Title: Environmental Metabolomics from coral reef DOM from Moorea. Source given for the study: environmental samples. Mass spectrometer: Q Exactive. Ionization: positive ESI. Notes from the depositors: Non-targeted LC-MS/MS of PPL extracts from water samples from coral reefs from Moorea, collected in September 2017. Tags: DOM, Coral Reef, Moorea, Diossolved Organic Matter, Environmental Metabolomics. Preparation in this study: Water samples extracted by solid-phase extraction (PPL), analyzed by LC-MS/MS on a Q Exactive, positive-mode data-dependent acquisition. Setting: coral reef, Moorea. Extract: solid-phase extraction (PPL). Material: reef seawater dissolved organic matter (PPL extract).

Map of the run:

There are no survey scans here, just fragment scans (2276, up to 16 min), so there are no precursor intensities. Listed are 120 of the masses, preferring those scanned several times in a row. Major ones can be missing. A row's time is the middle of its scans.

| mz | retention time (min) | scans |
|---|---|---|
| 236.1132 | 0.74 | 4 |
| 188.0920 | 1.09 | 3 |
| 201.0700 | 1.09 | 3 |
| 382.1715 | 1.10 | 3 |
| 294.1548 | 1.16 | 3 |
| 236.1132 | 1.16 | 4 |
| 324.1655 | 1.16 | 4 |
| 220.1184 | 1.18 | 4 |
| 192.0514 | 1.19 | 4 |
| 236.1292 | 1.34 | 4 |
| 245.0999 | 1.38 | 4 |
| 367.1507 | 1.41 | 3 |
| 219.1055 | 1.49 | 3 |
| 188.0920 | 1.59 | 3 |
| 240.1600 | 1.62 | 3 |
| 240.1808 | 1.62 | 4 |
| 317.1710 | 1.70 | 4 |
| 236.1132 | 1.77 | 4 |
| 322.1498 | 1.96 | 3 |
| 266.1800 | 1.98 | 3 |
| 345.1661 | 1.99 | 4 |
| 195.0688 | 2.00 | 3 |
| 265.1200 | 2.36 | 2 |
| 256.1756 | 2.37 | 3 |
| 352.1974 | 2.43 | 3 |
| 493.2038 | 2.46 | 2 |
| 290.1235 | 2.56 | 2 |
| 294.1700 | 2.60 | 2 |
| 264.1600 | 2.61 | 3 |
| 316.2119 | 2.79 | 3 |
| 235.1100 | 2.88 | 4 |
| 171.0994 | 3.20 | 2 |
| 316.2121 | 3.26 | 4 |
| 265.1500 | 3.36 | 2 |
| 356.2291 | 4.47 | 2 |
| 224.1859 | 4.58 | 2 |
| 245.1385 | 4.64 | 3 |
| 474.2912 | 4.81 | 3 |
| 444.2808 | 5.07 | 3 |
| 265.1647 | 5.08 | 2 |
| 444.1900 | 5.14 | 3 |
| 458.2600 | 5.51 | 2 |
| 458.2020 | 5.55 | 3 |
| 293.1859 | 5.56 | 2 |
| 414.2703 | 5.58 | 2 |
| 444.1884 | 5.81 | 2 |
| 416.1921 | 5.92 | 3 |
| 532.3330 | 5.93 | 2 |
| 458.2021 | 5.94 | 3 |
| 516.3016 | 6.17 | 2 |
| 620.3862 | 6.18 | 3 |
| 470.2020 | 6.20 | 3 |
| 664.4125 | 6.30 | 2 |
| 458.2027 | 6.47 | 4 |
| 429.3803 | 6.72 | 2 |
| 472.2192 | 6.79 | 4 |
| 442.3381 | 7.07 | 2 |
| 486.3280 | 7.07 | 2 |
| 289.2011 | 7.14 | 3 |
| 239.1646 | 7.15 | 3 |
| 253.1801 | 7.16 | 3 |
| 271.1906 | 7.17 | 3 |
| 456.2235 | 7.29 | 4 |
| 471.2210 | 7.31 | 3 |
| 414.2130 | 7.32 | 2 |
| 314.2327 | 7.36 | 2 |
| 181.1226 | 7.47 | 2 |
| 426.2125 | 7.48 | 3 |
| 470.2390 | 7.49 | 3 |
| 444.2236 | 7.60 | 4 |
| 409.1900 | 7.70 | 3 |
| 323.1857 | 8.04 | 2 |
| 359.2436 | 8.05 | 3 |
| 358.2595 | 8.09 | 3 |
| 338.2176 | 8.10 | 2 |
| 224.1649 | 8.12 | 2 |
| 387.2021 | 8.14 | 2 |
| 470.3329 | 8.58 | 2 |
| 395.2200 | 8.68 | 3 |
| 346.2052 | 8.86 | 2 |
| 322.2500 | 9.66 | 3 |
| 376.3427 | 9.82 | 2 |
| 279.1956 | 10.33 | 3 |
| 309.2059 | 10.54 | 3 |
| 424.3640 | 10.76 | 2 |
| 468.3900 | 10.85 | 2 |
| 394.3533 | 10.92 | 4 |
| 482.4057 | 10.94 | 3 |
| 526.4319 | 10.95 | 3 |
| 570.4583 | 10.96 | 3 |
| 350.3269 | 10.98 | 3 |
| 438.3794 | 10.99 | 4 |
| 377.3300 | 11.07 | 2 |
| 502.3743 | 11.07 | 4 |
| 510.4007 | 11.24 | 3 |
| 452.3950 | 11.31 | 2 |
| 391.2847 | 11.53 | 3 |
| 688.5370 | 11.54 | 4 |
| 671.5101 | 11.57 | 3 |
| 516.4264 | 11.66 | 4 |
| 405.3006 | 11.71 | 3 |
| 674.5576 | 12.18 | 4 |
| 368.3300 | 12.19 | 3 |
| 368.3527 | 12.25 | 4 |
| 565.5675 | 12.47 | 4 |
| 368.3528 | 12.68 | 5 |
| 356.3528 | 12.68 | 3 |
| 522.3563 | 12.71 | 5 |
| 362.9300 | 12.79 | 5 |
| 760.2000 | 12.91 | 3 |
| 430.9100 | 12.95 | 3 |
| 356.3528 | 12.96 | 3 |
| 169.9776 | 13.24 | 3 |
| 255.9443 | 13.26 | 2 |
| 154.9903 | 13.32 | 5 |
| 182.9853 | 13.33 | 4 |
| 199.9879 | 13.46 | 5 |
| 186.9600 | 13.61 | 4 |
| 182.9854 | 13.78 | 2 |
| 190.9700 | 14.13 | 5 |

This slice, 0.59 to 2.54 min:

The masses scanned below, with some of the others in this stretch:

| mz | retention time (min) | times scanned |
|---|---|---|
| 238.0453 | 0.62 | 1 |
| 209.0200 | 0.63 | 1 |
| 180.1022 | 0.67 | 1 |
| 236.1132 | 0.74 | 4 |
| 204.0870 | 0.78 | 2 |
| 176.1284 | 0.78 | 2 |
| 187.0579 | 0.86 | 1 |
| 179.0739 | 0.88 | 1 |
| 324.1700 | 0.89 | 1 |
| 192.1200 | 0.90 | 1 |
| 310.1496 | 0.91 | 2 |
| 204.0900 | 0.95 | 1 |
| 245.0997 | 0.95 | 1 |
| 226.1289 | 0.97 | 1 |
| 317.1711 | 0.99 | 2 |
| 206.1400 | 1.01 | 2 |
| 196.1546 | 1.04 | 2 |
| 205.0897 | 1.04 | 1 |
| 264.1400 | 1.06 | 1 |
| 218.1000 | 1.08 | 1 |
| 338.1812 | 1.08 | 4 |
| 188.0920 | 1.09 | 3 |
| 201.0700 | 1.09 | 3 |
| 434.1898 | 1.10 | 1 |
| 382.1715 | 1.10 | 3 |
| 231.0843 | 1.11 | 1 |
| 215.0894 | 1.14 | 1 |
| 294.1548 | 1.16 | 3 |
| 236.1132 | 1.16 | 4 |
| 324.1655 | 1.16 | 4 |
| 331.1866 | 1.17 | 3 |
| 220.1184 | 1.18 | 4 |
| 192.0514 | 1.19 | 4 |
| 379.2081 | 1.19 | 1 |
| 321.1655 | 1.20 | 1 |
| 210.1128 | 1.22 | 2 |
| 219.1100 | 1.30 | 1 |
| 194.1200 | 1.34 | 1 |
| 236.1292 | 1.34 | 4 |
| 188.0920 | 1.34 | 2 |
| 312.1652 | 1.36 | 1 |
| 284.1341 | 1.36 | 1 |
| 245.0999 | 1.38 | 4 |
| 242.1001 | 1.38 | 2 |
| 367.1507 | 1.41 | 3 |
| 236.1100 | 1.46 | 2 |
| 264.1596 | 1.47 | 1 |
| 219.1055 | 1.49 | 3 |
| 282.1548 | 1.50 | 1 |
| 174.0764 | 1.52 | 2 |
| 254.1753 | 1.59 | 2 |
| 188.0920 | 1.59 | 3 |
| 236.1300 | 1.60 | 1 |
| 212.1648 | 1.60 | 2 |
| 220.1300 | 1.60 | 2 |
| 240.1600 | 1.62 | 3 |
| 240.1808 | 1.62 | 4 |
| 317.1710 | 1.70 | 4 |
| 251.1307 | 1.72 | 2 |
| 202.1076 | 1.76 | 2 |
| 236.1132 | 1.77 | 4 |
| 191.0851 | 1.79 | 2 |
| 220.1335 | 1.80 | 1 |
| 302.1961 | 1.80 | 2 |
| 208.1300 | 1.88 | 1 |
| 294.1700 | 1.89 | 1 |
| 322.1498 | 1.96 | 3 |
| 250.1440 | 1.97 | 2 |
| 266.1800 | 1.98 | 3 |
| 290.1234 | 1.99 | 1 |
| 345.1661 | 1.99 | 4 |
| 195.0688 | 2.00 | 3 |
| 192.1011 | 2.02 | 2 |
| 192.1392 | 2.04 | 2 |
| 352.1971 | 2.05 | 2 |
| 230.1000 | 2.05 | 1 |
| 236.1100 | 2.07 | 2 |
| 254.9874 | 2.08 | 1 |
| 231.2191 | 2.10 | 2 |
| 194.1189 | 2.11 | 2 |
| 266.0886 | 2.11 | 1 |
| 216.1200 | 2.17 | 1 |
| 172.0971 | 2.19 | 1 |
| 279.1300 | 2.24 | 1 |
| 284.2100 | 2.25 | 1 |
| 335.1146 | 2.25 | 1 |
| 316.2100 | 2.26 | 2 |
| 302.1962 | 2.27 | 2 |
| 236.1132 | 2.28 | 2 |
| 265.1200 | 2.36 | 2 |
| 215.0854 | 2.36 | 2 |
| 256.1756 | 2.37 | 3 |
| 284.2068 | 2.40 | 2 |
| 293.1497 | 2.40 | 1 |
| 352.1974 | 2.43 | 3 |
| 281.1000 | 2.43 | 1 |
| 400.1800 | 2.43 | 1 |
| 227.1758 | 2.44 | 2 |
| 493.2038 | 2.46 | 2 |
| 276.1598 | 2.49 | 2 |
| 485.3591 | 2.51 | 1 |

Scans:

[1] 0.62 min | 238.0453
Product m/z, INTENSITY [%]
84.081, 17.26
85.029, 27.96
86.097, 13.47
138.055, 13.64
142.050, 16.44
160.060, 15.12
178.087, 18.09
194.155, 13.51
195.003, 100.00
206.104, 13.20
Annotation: [M+Na]+ of C5H14NO6P, probably glycerol-3-phosphoethanolamine, NCCOP(=O)(O)OCC(O)CO.
Peaks: m/z 195.003 C3H9NaO6P+ | m/z 86.097 C5H12N+ | m/z 85.029 C4H5O2+ | m/z 84.081 C5H10N+
Possible structures for C5H14NO6P [M+Na]+ (probability): 0.83 glycerol-3-phosphoethanolamine, NCCOP(=O)(O)OCC(O)CO | 0.17 not listed

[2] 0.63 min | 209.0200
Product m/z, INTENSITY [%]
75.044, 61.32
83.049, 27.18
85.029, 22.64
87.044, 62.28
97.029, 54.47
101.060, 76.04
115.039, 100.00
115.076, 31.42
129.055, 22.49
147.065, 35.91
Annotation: Losses from the precursor: HPO3 to 129.055. Low-mass fragments fit 129.055 C6H9O3+, 115.039 C5H7O3+, 101.060 C5H9O2+, 97.029 C5H5O2+, 87.044 C4H7O2+, 85.029 C4H5O2+, 83.049 C5H7O+, 75.044 C3H7O2+.

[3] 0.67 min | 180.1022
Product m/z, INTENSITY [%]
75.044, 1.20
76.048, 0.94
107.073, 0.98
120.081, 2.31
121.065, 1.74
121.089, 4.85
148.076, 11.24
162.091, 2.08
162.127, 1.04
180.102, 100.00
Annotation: C10H14NO2+; most likely C10H13NO2 as [M+H]+. No structure assigned.
Peaks: m/z 180.102 C10H14NO2+ (precursor) | m/z 162.091 C10H12NO+ | m/z 148.076 C9H10NO+ | m/z 121.089 C8H11N+• | m/z 121.065 C8H9O+ | m/z 120.081 C8H10N+ | m/z 75.044 C3H7O2+
Possible structures for C10H13NO2 [M+H]+ (probability): 0.11 methyl 4-(dimethylamino)benzoate, COC(=O)c1ccc(N(C)C)cc1 | 0.05 1-methoxy-8-methyl-3,4-dihydro-1H-pyrano[3,4-c]pyridine, COC1OCCc2ccnc(C)c21 | 0.84 not listed

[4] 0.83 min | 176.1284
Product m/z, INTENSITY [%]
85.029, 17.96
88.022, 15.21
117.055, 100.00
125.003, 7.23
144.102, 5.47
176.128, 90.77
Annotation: Ion formula C8H18NO3+; adduct and structure open.
Peaks: m/z 176.128 C8H18NO3+ (precursor) | m/z 144.102 C7H14NO2+ | m/z 117.055 C5H9O3+ | m/z 85.029 C4H5O2+
Possible structures for C8H18NO3 [M]+ (probability): 0.47 [(2R)-2-hydroxy-4-methoxy-4-oxobutyl]-trimethylazanium, COC(=O)CC(O)C[N+](C)(C)C | 0.53 not listed

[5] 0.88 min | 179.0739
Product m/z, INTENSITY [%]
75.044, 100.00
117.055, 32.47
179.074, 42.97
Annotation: C7H15O3S+; most likely C7H15O3S as [M]+. No structure assigned.
Peaks: m/z 179.074 C7H15O3S+ (precursor) | m/z 117.055 C5H9O3+ | m/z 75.044 C3H7O2+
Possible structures for C7H15O3S [M]+ (probability): 0.08 (4-carboxy-3-hydroxybutyl)-dimethylsulfanium, C[S+](C)CCC(O)CC(=O)O | 0.07 COC(=O)CC(O)C[S+](C)C (in silico) | 0.06 COC(=O)C(O)CC[S+](C)C (in silico) | 0.79 not listed

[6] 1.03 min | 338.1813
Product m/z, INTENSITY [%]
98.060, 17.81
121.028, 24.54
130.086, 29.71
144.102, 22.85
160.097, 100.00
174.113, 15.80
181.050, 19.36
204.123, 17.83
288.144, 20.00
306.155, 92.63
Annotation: Candidate ion formulas, none certain: C14H28NO8+ 0.90. Under C14H28NO8+: assigned product ions: 306.155 C13H24NO7+, 288.144 C13H22NO6+, 204.123 C9H18NO4+, 181.050 C9H9O4+, 174.113 C8H16NO3+, 160.097 C7H14NO3+, 121.028 C7H5O2+. Losses from the precursor: CH4O to 306.155.

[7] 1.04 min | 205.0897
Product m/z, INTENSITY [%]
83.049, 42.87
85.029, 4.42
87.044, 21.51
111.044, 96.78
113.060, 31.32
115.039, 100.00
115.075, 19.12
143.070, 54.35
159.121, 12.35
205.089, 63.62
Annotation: Tentative composition C9H17O3S+.
Peaks: m/z 205.089 C9H17O3S+ (precursor) | m/z 143.070 C7H11O3+ | m/z 115.075 C6H11O2+ | m/z 115.039 C5H7O3+ | m/z 113.060 C6H9O2+ | m/z 111.044 C6H7O2+ | m/z 87.044 C4H7O2+ | m/z 85.029 C4H5O2+ | m/z 83.049 C5H7O+
Possible structures for C9H17O3S [M]+ (probability): 0.14 COC(=O)CCC(=O)CC[S+](C)C (in silico) | 0.86 not listed

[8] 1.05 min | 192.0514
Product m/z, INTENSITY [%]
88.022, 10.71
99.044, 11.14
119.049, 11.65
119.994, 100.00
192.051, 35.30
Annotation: C7H14NOS2+; most likely C7H13NOS2 as [M+H]+. No structure assigned. A better scan would help confirm this.
Peaks: m/z 192.051 C7H14NOS2+ (precursor) | m/z 119.994 C3H6NS2+ | m/z 88.022 C3H6NS+

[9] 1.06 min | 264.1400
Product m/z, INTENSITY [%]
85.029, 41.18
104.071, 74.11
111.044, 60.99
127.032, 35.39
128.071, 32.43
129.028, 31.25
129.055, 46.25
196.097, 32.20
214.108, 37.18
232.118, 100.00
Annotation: Unknown.

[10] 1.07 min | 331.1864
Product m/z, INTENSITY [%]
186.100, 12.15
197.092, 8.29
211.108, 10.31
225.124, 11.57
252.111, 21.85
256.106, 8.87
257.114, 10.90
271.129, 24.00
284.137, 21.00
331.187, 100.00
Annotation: C15H27N2O6+; most likely C15H26N2O6 as [M+H]+. No structure assigned. A better scan would help confirm this.
Peaks: m/z 331.187 C15H27N2O6+ (precursor) | m/z 284.137 C13H20N2O5+• | m/z 271.129 C12H19N2O5+ | m/z 257.114 C11H17N2O5+ | m/z 256.106 C11H16N2O5+• | m/z 252.111 C12H16N2O4+• | m/z 225.124 C11H17N2O3+ | m/z 211.108 C10H15N2O3+ | m/z 197.092 C9H13N2O3+

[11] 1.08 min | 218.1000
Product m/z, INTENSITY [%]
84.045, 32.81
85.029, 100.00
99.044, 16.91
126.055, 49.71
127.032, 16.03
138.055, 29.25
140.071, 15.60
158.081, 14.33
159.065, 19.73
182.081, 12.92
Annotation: C9H16NO5+; most likely C9H15NO5 as [M+H]+. No structure assigned.
Peaks: m/z 182.081 C9H12NO3+ | m/z 159.065 C7H11O4+ | m/z 158.081 C7H12NO3+ | m/z 140.071 C7H10NO2+ | m/z 138.055 C7H8NO2+ | m/z 126.055 C6H8NO2+ | m/z 99.044 C5H7O2+ | m/z 85.029 C4H5O2+ | m/z 84.045 C4H6NO+

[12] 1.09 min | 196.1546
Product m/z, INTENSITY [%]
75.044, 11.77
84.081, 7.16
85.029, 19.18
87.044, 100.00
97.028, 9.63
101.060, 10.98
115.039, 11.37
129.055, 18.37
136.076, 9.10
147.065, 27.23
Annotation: C8H22NO4+; most likely C8H18O4 as [M+NH4]+. No structure assigned.
Peaks: m/z 101.060 C5H9O2+ | m/z 87.044 C4H7O2+ | m/z 85.029 C4H5O2+ | m/z 75.044 C3H7O2+

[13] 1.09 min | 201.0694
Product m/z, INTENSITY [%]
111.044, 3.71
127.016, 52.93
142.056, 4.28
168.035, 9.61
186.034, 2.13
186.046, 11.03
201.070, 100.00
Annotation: Ion formula C8H13N2O2S+; adduct and structure open. A better scan would help confirm this.

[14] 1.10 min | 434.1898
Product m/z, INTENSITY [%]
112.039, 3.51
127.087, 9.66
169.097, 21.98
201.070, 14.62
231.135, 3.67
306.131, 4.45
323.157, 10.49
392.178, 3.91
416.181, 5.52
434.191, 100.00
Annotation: C17H32N5O4S2+; most likely C17H31N5O4S2 as [M+H]+. No structure assigned. Class: Carboxylic acids and derivatives.
Peaks: m/z 434.191 C17H32N5O4S2+ (precursor) | m/z 392.178 C15H30N5O3S2+ | m/z 323.157 C12H27N4O2S2+ | m/z 306.131 C12H24N3O2S2+ | m/z 231.135 C10H19N2O4+ | m/z 169.097 C8H13N2O2+ | m/z 127.087 C6H11N2O+ | m/z 112.039 C5H6NO2+

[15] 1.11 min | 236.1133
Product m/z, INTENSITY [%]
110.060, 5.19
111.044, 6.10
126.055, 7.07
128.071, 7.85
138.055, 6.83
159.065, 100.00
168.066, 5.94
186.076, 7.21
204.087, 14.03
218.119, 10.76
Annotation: C9H18NO6+; most likely C9H17NO6 as [M+H]+. No structure assigned.
Peaks: m/z 204.087 C8H14NO5+ | m/z 186.076 C8H12NO4+ | m/z 168.066 C8H10NO3+ | m/z 159.065 C7H11O4+ | m/z 138.055 C7H8NO2+ | m/z 128.071 C6H10NO2+ | m/z 126.055 C6H8NO2+ | m/z 111.044 C6H7O2+ | m/z 110.060 C6H8NO+

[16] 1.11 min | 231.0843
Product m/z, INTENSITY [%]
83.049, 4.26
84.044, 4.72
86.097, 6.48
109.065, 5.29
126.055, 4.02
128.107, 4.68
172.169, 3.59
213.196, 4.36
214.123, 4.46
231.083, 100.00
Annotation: Low-mass fragments fit 126.055 C6H8NO2+, 84.044 C4H6NO+, 83.049 C5H7O+. Often a marker: 84.044 (glutamate or glutamine fragment); isomers are possible.

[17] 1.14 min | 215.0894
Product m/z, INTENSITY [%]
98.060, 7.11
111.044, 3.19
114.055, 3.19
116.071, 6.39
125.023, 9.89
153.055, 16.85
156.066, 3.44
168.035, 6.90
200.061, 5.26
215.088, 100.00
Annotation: Low-mass fragments fit 156.066 C7H10NO3+, 98.060 C5H8NO+.

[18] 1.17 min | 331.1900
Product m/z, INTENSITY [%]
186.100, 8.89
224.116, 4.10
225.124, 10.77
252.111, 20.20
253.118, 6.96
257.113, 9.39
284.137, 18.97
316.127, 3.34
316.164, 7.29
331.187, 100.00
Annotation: Unassigned.

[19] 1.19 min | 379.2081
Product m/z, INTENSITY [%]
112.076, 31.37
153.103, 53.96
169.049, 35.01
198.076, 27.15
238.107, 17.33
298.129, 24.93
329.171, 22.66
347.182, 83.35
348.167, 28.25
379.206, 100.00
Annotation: Ion formula C16H31N2O8+; adduct and structure open. This ion alone may not settle the call.
Peaks: m/z 379.206 C16H31N2O8+ (precursor) | m/z 348.167 C15H26NO8+ | m/z 347.182 C15H27N2O7+ | m/z 329.171 C15H25N2O6+ | m/z 298.129 C14H20NO6+ | m/z 198.076 C9H12NO4+ | m/z 169.049 C8H9O4+ | m/z 153.103 C8H13N2O+ | m/z 112.076 C6H10NO+

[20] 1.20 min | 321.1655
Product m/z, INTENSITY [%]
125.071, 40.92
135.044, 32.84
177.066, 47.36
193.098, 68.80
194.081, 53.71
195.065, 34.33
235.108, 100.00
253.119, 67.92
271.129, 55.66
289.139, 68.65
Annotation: C13H25N2O7+; most likely C13H24N2O7 as [M+H]+. No structure assigned.
Peaks: m/z 289.139 C12H21N2O6+ | m/z 271.129 C12H19N2O5+ | m/z 253.119 C12H17N2O4+ | m/z 235.108 C12H15N2O3+ | m/z 195.065 C10H11O4+ | m/z 194.081 C10H12NO3+ | m/z 193.098 C10H13N2O2+ | m/z 135.044 C8H7O2+ | m/z 125.071 C6H9N2O+

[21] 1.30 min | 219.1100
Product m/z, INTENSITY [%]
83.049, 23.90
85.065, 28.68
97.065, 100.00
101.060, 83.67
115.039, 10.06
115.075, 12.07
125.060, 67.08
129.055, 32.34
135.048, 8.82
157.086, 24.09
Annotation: Low-mass fragments fit 157.086 C8H13O3+, 125.060 C7H9O2+, 115.075 C6H11O2+, 101.060 C5H9O2+, 97.065 C6H9O+, 85.065 C5H9O+, 83.049 C5H7O+.

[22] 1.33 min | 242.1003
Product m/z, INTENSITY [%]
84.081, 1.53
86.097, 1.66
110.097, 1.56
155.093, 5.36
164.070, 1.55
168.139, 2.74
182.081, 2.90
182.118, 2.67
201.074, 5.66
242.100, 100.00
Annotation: Tentative composition C9H17NNaO5+. A better scan would help confirm this.
Peaks: m/z 242.100 C9H17NNaO5+ (precursor) | m/z 201.074 C7H14NaO5+ | m/z 182.081 C9H12NO3+ | m/z 164.070 C9H10NO2+ | m/z 110.097 C7H12N+ | m/z 86.097 C5H12N+ | m/z 84.081 C5H10N+

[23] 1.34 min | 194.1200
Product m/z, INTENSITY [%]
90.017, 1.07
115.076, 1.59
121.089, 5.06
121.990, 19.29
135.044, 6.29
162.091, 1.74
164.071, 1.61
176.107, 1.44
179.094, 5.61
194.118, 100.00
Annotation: C11H16NO2+; most likely C11H15NO2 as [M+H]+. No structure assigned.

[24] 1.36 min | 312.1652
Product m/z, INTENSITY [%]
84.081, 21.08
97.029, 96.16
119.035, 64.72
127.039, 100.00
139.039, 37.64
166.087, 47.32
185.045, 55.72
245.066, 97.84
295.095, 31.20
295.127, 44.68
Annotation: Tentative composition C12H26NO8+. This ion alone may not settle the call.
Peaks: m/z 166.087 C9H12NO2+ | m/z 139.039 C7H7O3+ | m/z 127.039 C6H7O3+ | m/z 119.035 C4H7O4+ | m/z 97.029 C5H5O2+ | m/z 84.081 C5H10N+

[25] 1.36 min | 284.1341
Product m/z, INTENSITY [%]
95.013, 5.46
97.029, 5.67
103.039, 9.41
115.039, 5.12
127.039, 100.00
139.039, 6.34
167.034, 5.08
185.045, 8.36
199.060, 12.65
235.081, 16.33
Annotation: C10H22NO8+; most likely C10H18O8 as [M+NH4]+. No structure assigned. Class: Organooxygen compounds.
Peaks: m/z 235.081 C9H15O7+ | m/z 199.060 C9H11O5+ | m/z 185.045 C8H9O5+ | m/z 167.034 C8H7O4+ | m/z 139.039 C7H7O3+ | m/z 127.039 C6H7O3+ | m/z 115.039 C5H7O3+ | m/z 103.039 C4H7O3+ | m/z 97.029 C5H5O2+ | m/z 95.013 C5H3O2+
Possible structures for C10H18O8 [M+NH4]+ (probability): 0.16 COC(=O)C1(OC)CC(O)C(O)C(C(O)CO)O1 (in silico) | 0.04 COC1(C(=O)O)CC(O)CC(C(O)C(O)CO)O1 | 0.80 not listed

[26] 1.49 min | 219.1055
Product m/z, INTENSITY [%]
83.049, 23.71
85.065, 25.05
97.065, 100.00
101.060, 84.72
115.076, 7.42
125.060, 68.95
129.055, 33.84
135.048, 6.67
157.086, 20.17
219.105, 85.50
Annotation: Tentative composition C10H19O3S+.
Peaks: m/z 219.105 C10H19O3S+ (precursor) | m/z 157.086 C8H13O3+ | m/z 135.048 C5H11O2S+ | m/z 129.055 C6H9O3+ | m/z 125.060 C7H9O2+ | m/z 115.076 C6H11O2+ | m/z 101.060 C5H9O2+ | m/z 97.065 C6H9O+ | m/z 85.065 C5H9O+ | m/z 83.049 C5H7O+

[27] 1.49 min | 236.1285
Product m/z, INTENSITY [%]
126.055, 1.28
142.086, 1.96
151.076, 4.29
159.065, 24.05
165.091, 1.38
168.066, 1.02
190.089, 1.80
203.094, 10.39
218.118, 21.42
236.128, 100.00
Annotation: Ion formula C13H18NO3+; adduct and structure open.
Peaks: m/z 236.128 C13H18NO3+ (precursor) | m/z 218.118 C13H16NO2+ | m/z 203.094 C12H13NO2+• | m/z 168.066 C8H10NO3+ | m/z 165.091 C10H13O2+ | m/z 151.076 C9H11O2+ | m/z 142.086 C7H12NO2+ | m/z 126.055 C6H8NO2+

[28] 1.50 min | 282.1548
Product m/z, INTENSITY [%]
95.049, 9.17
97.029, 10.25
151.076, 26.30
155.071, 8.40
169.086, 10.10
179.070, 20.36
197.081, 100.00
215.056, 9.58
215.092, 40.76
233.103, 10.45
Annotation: Tentative composition C11H24NO7+.
Peaks: m/z 233.103 C10H17O6+ | m/z 215.092 C10H15O5+ | m/z 197.081 C10H13O4+ | m/z 179.070 C10H11O3+ | m/z 169.086 C9H13O3+ | m/z 155.071 C8H11O3+ | m/z 151.076 C9H11O2+ | m/z 97.029 C5H5O2+ | m/z 95.049 C6H7O+

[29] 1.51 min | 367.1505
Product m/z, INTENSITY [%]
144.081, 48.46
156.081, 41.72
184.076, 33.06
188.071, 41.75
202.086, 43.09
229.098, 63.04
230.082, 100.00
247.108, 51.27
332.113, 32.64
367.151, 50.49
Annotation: Candidate ion formulas, none certain: C17H23N2O7+ 0.94. The first would be C17H22N2O7 as [M+H]+. Under C17H23N2O7+: assigned product ions: 332.113 C17H18NO6+, 247.108 C13H15N2O3+, 230.082 C13H12NO3+, 229.098 C13H13N2O2+, 202.086 C12H12NO2+, 188.071 C11H10NO2+, 184.076 C12H10NO+, 156.081 C11H10N+, 144.081 C10H10N+. Losses from the precursor: H2O + NH3 to 332.113.

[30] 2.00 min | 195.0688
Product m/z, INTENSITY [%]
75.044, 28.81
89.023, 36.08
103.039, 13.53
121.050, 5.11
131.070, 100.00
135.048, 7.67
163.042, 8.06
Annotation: C7H15O4S+; most likely C7H14O4S as [M+H]+. No structure assigned.
Peaks: m/z 163.042 C6H11O3S+ | m/z 135.048 C5H11O2S+ | m/z 131.070 C6H11O3+ | m/z 121.050 C4H9O4+ | m/z 103.039 C4H7O3+ | m/z 89.023 C3H5O3+ | m/z 75.044 C3H7O2+

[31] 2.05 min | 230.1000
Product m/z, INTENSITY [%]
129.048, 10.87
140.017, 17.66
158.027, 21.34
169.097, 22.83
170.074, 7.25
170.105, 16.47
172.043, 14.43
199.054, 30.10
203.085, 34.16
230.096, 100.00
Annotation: No annotation.

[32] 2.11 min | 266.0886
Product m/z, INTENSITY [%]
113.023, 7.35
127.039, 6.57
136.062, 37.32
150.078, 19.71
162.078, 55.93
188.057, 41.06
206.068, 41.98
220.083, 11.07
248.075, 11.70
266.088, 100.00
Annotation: C10H12N5O4+; most likely C10H11N5O4 as [M+H]+. No structure assigned. Class: Carboxylic acids and derivatives.
Peaks: m/z 266.088 C10H12N5O4+ (precursor) | m/z 220.083 C9H10N5O2+ | m/z 206.068 C8H8N5O2+ | m/z 188.057 C8H6N5O+ | m/z 162.078 C7H8N5+ | m/z 150.078 C6H8N5+ | m/z 136.062 C5H6N5+ | m/z 127.039 C6H7O3+ | m/z 113.023 C5H5O3+

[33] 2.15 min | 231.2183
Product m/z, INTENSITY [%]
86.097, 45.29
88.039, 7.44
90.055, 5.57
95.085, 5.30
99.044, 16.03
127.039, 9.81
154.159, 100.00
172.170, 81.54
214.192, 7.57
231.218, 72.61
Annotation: Tentative composition C11H27N4O+.
Peaks: m/z 231.218 C11H27N4O+ (precursor) | m/z 214.192 C11H24N3O+ | m/z 172.170 C10H22NO+ | m/z 154.159 C10H20N+ | m/z 95.085 C7H11+ | m/z 86.097 C5H12N+

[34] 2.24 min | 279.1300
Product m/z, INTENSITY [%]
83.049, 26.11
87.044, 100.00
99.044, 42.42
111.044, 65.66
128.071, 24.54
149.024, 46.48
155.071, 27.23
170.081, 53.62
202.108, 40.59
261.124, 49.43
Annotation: Formula C9H18N4O6 ([M+H]+), rings plus double bonds: 3. No structure assigned.
Peaks: m/z 170.081 C8H12NO3+ | m/z 128.071 C6H10NO2+ | m/z 111.044 C6H7O2+ | m/z 99.044 C5H7O2+ | m/z 87.044 C4H7O2+ | m/z 83.049 C5H7O+

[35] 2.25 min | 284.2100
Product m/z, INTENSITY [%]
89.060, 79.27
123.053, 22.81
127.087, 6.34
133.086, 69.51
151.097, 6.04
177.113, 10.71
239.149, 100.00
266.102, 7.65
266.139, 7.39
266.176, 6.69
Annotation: Low-mass fragments fit 127.087 C6H11N2O+.

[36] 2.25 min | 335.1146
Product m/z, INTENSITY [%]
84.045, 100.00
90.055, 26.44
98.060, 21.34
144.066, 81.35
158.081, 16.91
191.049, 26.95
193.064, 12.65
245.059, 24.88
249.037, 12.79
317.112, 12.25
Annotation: Candidate ion formulas, none certain: C18H15N4O3+ 0.11. Low-mass fragments fit 144.066 C6H10NO3+, 98.060 C5H8NO+, 90.055 C3H8NO2+, 84.045 C4H6NO+. Often a marker: 84.045 (glutamate or glutamine fragment); isomers are possible.

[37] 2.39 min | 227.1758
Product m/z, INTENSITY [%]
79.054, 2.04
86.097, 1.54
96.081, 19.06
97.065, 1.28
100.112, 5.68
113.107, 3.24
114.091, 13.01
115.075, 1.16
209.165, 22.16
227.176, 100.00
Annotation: Ion formula C12H23N2O2+; adduct and structure open.
Peaks: m/z 227.176 C12H23N2O2+ (precursor) | m/z 209.165 C12H21N2O+ | m/z 115.075 C6H11O2+ | m/z 114.091 C6H12NO+ | m/z 113.107 C6H13N2+ | m/z 100.112 C6H14N+ | m/z 97.065 C6H9O+ | m/z 96.081 C6H10N+ | m/z 86.097 C5H12N+ | m/z 79.054 C6H7+

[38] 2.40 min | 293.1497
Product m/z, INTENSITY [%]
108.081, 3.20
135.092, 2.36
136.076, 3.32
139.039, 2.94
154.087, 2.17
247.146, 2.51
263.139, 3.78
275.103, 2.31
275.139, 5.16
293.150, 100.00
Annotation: Tentative composition C15H21N2O4+.
Peaks: m/z 293.150 C15H21N2O4+ (precursor) | m/z 275.139 C15H19N2O3+ | m/z 263.139 C14H19N2O3+ | m/z 154.087 C8H12NO2+ | m/z 139.039 C7H7O3+ | m/z 136.076 C8H10NO+ | m/z 135.092 C8H11N2+ | m/z 108.081 C7H10N+

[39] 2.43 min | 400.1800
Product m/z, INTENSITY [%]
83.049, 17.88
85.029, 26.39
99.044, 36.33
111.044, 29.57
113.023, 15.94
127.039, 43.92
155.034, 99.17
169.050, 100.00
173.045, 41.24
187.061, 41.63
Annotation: C15H30NO11+; most likely C15H26O11 as [M+NH4]+. No structure assigned. Class: Organooxygen compounds.
Peaks: m/z 187.061 C8H11O5+ | m/z 173.045 C7H9O5+ | m/z 169.050 C8H9O4+ | m/z 155.034 C7H7O4+ | m/z 127.039 C6H7O3+ | m/z 113.023 C5H5O3+ | m/z 111.044 C6H7O2+ | m/z 99.044 C5H7O2+ | m/z 85.029 C4H5O2+ | m/z 83.049 C5H7O+

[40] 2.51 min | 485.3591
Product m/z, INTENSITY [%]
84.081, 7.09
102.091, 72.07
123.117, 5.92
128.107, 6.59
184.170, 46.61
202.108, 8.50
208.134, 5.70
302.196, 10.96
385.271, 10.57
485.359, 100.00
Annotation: C26H49N2O6+; most likely C26H48N2O6 as [M+H]+. No structure assigned. Class: Piperidines.
Peaks: m/z 485.359 C26H49N2O6+ (precursor) | m/z 385.271 C20H37N2O5+ | m/z 302.196 C15H28NO5+ | m/z 208.134 C12H18NO2+ | m/z 202.108 C9H16NO4+ | m/z 184.170 C11H22NO+ | m/z 128.107 C7H14NO+ | m/z 123.117 C9H15+ | m/z 102.091 C5H12NO+ | m/z 84.081 C5H10N+
Possible structures for C26H48N2O6 [M+H]+ (probability): 0.49 CC1(C)CC(OC(=O)CCC(=O)OC2CC(C)(C)N(CCO)C(C)(C)C2)CC(C)(C)N1CCO | 0.05 CCON1C(C)(C)CC(OC(=O)CCC(=O)OC2CC(C)(C)N(OCC)C(C)(C)C2)CC1(C)C | 0.46 not listed

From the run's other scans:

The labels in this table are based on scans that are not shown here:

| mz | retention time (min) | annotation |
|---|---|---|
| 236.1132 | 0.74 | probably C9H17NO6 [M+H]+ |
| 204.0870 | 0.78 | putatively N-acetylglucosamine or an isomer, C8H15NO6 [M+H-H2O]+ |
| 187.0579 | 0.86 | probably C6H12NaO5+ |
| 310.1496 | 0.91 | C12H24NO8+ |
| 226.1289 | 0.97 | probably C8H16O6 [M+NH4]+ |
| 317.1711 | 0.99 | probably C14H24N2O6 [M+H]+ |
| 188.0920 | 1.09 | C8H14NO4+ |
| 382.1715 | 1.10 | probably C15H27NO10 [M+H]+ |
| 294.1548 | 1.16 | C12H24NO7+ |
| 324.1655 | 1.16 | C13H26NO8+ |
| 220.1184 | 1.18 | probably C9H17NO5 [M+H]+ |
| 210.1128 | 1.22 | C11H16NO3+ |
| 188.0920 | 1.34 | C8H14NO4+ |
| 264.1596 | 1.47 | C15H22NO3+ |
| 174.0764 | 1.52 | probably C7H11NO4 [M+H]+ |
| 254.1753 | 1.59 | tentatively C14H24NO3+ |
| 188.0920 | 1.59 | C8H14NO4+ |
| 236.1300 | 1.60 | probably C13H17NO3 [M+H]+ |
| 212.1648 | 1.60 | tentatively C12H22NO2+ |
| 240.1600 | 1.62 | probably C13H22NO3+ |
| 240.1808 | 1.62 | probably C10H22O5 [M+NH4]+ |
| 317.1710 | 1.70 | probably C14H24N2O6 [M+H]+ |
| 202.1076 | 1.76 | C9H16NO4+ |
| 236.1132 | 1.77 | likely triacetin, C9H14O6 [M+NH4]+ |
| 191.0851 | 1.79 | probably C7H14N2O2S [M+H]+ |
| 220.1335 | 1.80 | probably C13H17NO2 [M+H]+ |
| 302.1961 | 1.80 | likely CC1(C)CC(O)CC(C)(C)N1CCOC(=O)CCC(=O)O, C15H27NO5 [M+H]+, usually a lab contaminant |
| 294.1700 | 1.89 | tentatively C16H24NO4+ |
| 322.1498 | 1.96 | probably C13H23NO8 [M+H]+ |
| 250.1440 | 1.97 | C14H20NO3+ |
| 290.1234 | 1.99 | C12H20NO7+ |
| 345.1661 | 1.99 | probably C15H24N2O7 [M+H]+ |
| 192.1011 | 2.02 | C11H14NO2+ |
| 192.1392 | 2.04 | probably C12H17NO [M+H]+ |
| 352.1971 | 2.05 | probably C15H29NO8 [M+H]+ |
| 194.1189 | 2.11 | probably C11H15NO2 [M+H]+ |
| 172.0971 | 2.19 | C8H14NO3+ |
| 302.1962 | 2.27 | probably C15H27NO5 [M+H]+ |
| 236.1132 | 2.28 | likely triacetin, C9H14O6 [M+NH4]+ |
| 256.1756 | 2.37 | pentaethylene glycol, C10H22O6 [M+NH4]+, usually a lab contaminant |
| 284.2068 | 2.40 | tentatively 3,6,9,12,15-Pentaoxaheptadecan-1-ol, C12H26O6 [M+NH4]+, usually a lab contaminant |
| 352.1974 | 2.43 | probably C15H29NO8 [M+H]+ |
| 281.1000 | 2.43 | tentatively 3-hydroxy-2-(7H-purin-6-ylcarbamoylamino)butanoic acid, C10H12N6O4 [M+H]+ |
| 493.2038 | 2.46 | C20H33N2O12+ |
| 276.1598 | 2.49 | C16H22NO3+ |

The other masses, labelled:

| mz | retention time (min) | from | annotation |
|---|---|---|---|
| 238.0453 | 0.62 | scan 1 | likely glycerol-3-phosphoethanolamine, C5H14NO6P [M+Na]+ |
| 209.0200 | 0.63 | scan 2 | unassigned |
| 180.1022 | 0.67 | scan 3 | probably C10H13NO2 [M+H]+ |
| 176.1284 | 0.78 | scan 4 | C8H18NO3+ |
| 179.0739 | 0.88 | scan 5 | probably C7H15O3S [M]+ |
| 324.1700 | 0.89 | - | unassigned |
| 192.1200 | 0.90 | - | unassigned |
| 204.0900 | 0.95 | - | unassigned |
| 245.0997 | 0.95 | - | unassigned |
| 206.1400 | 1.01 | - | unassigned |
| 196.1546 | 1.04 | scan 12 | probably C8H18O4 [M+NH4]+ |
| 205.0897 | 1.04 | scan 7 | tentatively C9H17O3S+ |
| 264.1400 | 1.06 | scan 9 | unassigned |
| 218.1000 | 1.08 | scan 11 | probably C9H15NO5 [M+H]+ |
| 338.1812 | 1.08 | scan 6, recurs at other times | unassigned (perhaps background, or a peak's tail) |
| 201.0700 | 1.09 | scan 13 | probably C8H13N2O2S+ |
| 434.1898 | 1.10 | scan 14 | probably C17H31N5O4S2 [M+H]+ |
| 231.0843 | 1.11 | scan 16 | unassigned |
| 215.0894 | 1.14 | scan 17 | unassigned |
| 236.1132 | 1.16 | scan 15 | probably C9H17NO6 [M+H]+ |
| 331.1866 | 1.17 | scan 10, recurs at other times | probably C15H26N2O6 [M+H]+ (perhaps background, or a peak's tail) |
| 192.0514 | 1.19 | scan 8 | probably C7H13NOS2 [M+H]+ |
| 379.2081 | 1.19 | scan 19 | probably C16H31N2O8+ |
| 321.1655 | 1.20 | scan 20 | probably C13H24N2O7 [M+H]+ |
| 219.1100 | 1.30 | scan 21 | unassigned |
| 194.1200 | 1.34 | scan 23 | probably C11H15NO2 [M+H]+ |
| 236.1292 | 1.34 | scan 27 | C13H18NO3+ |
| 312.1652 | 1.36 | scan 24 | tentatively C12H26NO8+ |
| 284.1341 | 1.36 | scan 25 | probably C10H18O8 [M+NH4]+ |
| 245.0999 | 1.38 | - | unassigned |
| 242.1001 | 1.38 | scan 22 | tentatively C9H17NNaO5+ |
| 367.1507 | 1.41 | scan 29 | unassigned |
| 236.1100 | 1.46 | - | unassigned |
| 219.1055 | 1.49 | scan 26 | tentatively C10H19O3S+ |
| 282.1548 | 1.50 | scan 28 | tentatively C11H24NO7+ |
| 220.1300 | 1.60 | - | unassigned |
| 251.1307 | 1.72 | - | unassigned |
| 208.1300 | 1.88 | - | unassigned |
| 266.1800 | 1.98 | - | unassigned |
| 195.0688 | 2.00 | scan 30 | probably C7H14O4S [M+H]+ |
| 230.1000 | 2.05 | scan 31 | unassigned |
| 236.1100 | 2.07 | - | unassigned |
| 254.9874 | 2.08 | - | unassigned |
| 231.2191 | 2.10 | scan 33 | tentatively C11H27N4O+ |
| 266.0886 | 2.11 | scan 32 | probably C10H11N5O4 [M+H]+ |
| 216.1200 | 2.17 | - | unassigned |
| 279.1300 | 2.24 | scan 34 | probably C9H18N4O6 [M+H]+ |
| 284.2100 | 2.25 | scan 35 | unassigned |
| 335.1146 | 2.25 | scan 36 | unassigned |
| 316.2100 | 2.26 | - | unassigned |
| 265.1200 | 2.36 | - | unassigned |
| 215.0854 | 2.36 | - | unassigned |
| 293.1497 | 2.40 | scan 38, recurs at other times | tentatively C15H21N2O4+ (perhaps background, or a peak's tail) |
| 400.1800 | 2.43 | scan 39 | probably C15H26O11 [M+NH4]+ |
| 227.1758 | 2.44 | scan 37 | C12H23N2O2+ |
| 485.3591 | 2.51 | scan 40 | probably C26H48N2O6 [M+H]+ |